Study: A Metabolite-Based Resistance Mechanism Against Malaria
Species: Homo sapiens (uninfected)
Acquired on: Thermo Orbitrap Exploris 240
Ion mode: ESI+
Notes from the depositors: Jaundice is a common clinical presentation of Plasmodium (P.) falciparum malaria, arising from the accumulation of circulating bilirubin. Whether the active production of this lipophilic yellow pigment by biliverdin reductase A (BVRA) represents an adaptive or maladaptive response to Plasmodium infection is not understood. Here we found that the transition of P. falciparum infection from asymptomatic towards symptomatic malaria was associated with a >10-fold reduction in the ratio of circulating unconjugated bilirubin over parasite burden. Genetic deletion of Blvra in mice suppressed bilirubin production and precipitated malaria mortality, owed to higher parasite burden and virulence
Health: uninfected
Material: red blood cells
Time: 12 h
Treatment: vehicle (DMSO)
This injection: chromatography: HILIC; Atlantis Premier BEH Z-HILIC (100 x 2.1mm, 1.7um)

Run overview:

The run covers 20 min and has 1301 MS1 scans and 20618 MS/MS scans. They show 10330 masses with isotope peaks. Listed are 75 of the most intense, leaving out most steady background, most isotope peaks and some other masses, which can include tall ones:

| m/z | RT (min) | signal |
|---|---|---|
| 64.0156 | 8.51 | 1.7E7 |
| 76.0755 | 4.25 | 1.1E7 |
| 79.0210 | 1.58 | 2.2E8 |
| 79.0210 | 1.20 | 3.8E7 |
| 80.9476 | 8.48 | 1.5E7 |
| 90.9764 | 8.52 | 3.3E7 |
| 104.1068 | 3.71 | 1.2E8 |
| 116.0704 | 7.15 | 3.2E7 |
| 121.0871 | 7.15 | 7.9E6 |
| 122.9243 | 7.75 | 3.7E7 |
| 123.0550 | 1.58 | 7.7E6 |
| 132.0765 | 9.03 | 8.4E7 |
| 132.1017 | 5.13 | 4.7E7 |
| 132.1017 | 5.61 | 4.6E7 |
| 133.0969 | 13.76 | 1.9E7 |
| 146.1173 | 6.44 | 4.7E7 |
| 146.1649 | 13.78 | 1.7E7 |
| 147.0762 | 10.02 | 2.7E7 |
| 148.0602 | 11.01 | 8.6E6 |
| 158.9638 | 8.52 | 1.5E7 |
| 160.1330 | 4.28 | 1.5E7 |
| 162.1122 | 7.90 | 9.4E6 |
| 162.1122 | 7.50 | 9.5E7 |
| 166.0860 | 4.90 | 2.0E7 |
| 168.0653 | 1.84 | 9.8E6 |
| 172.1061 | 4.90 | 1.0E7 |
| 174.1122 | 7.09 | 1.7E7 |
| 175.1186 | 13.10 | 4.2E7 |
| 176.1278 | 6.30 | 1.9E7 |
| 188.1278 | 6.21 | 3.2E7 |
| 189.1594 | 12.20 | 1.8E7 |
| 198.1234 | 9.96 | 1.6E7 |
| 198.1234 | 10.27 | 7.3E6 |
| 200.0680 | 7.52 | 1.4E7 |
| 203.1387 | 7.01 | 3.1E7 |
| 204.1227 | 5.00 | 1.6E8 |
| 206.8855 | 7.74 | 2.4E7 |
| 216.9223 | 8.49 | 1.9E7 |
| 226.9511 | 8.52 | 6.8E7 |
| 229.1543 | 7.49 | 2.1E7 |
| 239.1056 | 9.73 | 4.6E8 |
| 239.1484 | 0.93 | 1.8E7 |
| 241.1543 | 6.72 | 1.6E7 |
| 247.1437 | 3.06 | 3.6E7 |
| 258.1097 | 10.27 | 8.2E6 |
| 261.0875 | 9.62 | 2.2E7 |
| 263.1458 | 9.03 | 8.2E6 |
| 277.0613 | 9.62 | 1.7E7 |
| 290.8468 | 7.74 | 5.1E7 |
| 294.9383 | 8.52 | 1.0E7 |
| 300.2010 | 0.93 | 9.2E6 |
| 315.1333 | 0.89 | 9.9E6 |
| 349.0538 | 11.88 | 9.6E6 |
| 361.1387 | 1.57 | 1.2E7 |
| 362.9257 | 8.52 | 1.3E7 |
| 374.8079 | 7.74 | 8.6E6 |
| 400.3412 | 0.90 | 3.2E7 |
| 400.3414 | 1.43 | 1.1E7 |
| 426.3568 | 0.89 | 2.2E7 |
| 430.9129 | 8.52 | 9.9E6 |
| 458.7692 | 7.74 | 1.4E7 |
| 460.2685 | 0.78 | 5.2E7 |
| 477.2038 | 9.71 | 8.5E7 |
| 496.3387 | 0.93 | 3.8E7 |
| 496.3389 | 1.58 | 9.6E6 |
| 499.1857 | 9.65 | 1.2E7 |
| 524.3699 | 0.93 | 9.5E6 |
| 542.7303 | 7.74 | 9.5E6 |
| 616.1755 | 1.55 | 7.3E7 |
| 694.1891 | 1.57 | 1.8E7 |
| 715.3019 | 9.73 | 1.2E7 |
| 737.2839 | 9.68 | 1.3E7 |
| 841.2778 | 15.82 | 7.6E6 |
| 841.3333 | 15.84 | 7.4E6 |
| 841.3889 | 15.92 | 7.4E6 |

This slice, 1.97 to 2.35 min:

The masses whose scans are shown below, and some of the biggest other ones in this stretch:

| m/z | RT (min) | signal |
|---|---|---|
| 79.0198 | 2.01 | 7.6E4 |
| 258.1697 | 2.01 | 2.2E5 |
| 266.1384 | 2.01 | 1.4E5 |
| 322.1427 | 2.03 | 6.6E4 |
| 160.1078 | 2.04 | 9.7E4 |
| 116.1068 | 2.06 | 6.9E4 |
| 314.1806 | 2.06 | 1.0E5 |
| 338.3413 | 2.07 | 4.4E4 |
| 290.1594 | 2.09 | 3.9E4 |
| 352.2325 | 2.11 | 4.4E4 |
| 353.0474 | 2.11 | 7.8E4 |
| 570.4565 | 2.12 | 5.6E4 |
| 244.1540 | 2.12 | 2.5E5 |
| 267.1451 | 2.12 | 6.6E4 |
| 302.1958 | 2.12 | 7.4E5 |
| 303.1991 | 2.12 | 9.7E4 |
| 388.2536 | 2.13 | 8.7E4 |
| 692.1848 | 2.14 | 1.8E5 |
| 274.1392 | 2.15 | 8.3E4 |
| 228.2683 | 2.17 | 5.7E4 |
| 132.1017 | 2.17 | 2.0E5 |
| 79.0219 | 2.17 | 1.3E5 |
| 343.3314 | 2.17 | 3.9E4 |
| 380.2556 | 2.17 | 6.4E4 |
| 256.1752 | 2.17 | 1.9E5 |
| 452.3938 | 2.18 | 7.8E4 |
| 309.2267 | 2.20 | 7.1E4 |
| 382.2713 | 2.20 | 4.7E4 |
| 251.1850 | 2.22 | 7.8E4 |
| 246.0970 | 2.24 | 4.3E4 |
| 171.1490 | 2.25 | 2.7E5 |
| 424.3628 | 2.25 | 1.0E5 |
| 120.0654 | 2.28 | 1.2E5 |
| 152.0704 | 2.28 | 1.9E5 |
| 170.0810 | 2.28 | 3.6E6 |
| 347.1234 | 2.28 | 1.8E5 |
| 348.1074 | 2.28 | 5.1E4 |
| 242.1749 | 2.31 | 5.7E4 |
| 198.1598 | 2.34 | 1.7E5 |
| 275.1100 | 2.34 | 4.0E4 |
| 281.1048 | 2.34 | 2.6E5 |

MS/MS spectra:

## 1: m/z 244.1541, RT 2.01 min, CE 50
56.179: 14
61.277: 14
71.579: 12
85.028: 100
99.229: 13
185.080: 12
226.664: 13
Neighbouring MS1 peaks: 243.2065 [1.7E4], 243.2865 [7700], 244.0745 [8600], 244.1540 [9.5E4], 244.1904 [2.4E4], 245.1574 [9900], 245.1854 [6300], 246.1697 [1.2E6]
Composition C12H22NO4+; not identified further. (p = 0.99).
Peak assignments: m/z 85.028 C4H5O2+ (C8H17NO2 lost) | m/z 185.080 C9H13O4+ (C3H9N lost)

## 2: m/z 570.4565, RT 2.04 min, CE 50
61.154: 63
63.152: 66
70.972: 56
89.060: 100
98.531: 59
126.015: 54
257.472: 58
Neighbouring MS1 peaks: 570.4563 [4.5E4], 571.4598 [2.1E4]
Ion formula probably C29H64NO9+. This scan alone may not settle the call. Some main peaks are unassigned, so the spectrum may be mixed.

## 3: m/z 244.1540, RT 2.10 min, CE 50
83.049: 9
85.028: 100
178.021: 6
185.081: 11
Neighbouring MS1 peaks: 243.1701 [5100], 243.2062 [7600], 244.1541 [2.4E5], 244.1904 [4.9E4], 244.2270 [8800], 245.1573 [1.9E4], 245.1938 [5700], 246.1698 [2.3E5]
Composition C12H22NO4+; not identified further. (p = 1.00).
Peak assignments: m/z 83.049 C5H7O+ (C7H15NO3 lost) | m/z 85.028 C4H5O2+ (C8H17NO2 lost) | m/z 185.081 C9H13O4+ (C3H9N lost)

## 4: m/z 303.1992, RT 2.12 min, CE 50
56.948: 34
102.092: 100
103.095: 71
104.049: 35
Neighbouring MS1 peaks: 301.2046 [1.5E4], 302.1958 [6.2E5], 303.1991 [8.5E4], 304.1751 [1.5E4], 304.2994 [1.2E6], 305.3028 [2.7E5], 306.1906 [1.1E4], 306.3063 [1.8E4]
C15H28NO5+; most likely C15H27NO5 as [M+H]+. No structure assigned. What was isolated is the M+1 isotope of that ion. (p = 0.91)

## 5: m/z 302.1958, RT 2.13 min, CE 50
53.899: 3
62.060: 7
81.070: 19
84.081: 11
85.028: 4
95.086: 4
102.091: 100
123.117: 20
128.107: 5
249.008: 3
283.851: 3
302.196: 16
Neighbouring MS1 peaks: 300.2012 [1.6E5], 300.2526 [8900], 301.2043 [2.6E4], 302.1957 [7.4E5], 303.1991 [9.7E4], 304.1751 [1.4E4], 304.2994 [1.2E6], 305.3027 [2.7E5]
[M+H]+ of C15H27NO5; best candidate, uncertain: CC1(C)CC(OC(=O)CCC(=O)O)CC(C)(C)N1CCO. (p = 0.64).
Peak assignments: m/z 62.060 C2H8NO+ | m/z 81.070 C6H9+ | m/z 84.081 C5H10N+ | m/z 95.086 C7H11+ | m/z 102.091 C5H12NO+ | m/z 123.117 C9H15+ (C6H13NO5 lost) | m/z 128.107 C7H14NO+ (C8H14O4 lost) | m/z 302.196 precursor
Candidates for C15H27NO5 [M+H]+, with the chance of each: 0.64 CC1(C)CC(OC(=O)CCC(=O)O)CC(C)(C)N1CCO | 0.05 CC1(C)CC(O)CC(C)(C)N1CCOC(=O)CCC(=O)O | 0.04 CCON1C(C)(C)CC(OC(=O)CCC(=O)O)CC1(C)C | 0.03 CC(O)N1C(C)(C)CC(OC(=O)CCC(=O)O)CC1(C)C | 0.24 something else

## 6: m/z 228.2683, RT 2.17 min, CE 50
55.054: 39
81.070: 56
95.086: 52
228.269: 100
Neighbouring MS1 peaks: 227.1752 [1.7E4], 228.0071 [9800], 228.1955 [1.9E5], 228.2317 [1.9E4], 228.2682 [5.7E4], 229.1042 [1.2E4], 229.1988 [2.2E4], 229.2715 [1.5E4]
Composition C15H34N+; not identified further. The spectrum may be mixed.

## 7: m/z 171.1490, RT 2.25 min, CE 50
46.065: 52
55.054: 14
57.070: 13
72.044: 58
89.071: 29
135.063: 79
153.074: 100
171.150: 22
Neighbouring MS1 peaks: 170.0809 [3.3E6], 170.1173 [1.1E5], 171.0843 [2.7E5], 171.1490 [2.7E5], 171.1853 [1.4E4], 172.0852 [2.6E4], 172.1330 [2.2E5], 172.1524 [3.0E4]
Composition C9H19N2O+; not identified further. The spectrum may be mixed.

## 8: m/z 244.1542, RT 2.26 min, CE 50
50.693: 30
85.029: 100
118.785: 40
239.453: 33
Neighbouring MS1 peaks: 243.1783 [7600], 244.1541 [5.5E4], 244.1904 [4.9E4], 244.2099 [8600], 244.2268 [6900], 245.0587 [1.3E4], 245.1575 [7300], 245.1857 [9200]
Composition C12H22NO4+; not identified further. This scan alone may not settle the call. Some main peaks are unassigned, so the spectrum may be mixed. The spectrum may be mixed.

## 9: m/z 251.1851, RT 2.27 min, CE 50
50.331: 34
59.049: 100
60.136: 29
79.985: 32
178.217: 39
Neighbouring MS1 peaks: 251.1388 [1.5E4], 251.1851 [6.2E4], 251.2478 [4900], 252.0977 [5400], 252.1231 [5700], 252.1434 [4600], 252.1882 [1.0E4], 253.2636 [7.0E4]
Ion formula probably C12H27O5+. Some main peaks are unassigned, so the spectrum may be mixed.

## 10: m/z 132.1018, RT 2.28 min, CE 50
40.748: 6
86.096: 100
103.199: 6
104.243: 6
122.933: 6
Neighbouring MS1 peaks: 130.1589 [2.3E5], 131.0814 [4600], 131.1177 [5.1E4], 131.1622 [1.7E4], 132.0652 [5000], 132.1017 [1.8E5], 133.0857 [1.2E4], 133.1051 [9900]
C6H14NO2+; most likely C6H13NO2 as [M+H]+. No structure assigned. (p = 0.80). Likely class: Carboxylic acids and derivatives. This scan alone may not settle the call.
Peak assignments: m/z 86.096 C5H12N+ (CH2O2 lost)

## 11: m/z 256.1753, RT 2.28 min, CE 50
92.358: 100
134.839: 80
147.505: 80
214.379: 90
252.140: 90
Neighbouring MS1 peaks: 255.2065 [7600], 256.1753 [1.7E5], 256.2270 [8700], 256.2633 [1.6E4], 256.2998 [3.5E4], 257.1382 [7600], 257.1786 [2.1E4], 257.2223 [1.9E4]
Ion formula probably C10H26NO6+. This ion alone may not settle the call. Some main peaks are unassigned, so the spectrum may be mixed.

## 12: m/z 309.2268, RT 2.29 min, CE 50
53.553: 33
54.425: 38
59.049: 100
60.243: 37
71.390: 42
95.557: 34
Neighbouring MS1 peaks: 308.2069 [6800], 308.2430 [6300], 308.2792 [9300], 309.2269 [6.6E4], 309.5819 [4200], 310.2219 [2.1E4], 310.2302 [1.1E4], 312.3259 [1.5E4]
Composition C15H33O6+; not identified further. This scan alone may not settle the call. Some main peaks are unassigned, so the spectrum may be mixed.

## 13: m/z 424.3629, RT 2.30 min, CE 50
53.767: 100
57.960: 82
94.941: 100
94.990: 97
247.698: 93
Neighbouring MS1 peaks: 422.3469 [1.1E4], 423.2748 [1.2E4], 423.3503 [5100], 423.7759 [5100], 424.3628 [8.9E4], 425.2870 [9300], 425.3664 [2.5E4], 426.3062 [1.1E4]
Ion formula probably C22H50NO6+. This scan alone may not settle the call. Some main peaks are unassigned, so the spectrum may be mixed.

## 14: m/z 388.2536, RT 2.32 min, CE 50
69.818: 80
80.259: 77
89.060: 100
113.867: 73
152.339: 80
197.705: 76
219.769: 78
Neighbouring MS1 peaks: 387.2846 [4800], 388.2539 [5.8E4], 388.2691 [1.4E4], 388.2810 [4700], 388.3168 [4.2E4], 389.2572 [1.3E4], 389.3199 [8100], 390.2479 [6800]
Likely Octaethylene glycol, OCCOCCOCCOCCOCCOCCOCCOCCO (C16H34O9, [M+NH4]+). Some main peaks are unassigned, so the spectrum may be mixed. The spectrum may be mixed.

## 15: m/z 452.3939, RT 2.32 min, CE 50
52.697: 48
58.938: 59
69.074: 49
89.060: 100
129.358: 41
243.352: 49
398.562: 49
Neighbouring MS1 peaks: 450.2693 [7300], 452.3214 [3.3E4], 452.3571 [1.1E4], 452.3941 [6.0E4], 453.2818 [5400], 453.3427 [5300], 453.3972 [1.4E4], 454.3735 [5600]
Ion formula probably C24H54NO6+. Some main peaks are unassigned, so the spectrum may be mixed.

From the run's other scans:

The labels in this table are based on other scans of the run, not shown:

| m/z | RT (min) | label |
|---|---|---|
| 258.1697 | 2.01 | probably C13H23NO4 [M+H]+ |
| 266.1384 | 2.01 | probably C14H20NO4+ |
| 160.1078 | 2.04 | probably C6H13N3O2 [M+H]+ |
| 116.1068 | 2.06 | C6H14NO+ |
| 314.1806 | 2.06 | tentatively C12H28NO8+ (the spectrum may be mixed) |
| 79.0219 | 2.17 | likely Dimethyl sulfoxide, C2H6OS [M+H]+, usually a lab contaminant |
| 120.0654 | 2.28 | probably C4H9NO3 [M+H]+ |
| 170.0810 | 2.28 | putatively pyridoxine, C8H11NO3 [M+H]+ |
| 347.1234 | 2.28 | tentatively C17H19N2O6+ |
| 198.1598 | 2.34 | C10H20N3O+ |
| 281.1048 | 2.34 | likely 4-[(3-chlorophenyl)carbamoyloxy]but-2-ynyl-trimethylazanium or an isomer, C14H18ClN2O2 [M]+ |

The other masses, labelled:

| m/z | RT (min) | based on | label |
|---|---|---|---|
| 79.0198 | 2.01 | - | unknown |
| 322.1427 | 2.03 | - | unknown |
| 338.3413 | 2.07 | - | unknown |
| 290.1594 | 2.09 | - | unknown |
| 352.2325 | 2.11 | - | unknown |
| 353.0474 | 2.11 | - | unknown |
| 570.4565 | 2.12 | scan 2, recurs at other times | tentatively C29H64NO9+ (the spectrum may be mixed) (perhaps background, or a peak's tail) |
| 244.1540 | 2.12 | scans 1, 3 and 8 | C12H22NO4+ |
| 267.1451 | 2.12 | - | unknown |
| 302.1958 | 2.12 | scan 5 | tentatively CC1(C)CC(OC(=O)CCC(=O)O)CC(C)(C)N1CCO, C15H27NO5 [M+H]+, usually a lab contaminant |
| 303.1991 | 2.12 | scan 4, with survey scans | probably an isotope peak of 302.1958 |
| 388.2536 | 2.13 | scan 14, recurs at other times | likely Octaethylene glycol, C16H34O9 [M+NH4]+ (the spectrum may be mixed), usually a lab contaminant (perhaps background, or a peak's tail) |
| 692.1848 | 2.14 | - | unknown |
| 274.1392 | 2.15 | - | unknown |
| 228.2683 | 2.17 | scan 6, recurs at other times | probably C15H34N+ (the spectrum may be mixed) (perhaps background, or a peak's tail) |
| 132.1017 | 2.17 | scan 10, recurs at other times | probably C6H13NO2 [M+H]+ (perhaps background, or a peak's tail) |
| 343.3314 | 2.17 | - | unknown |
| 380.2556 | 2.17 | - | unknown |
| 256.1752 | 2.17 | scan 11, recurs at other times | tentatively C10H26NO6+ (the spectrum may be mixed) (perhaps background, or a peak's tail) |
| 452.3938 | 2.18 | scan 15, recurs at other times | tentatively C24H54NO6+ (the spectrum may be mixed) (perhaps background, or a peak's tail) |
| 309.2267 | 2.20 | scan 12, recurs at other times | probably C15H33O6+ (the spectrum may be mixed) (perhaps background, or a peak's tail) |
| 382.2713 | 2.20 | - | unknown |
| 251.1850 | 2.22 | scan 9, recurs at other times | tentatively C12H27O5+ (the spectrum may be mixed) (perhaps background, or a peak's tail) |
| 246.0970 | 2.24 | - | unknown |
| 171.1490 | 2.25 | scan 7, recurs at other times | probably C9H19N2O+ (the spectrum may be mixed) (perhaps background, or a peak's tail) |
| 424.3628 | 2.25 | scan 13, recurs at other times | tentatively C22H50NO6+ (the spectrum may be mixed) (perhaps background, or a peak's tail) |
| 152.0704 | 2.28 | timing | probably [M+H-H2O]+ of the molecule that gives 170.0810 (putatively pyridoxine) |
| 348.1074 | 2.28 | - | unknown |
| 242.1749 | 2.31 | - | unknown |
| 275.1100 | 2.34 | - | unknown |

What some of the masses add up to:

- At 2.28 min, 2 masses probably come from one molecule, putatively pyridoxine (C8H11NO3): 170.0810 [M+H]+ and 152.0704 [M+H-H2O]+.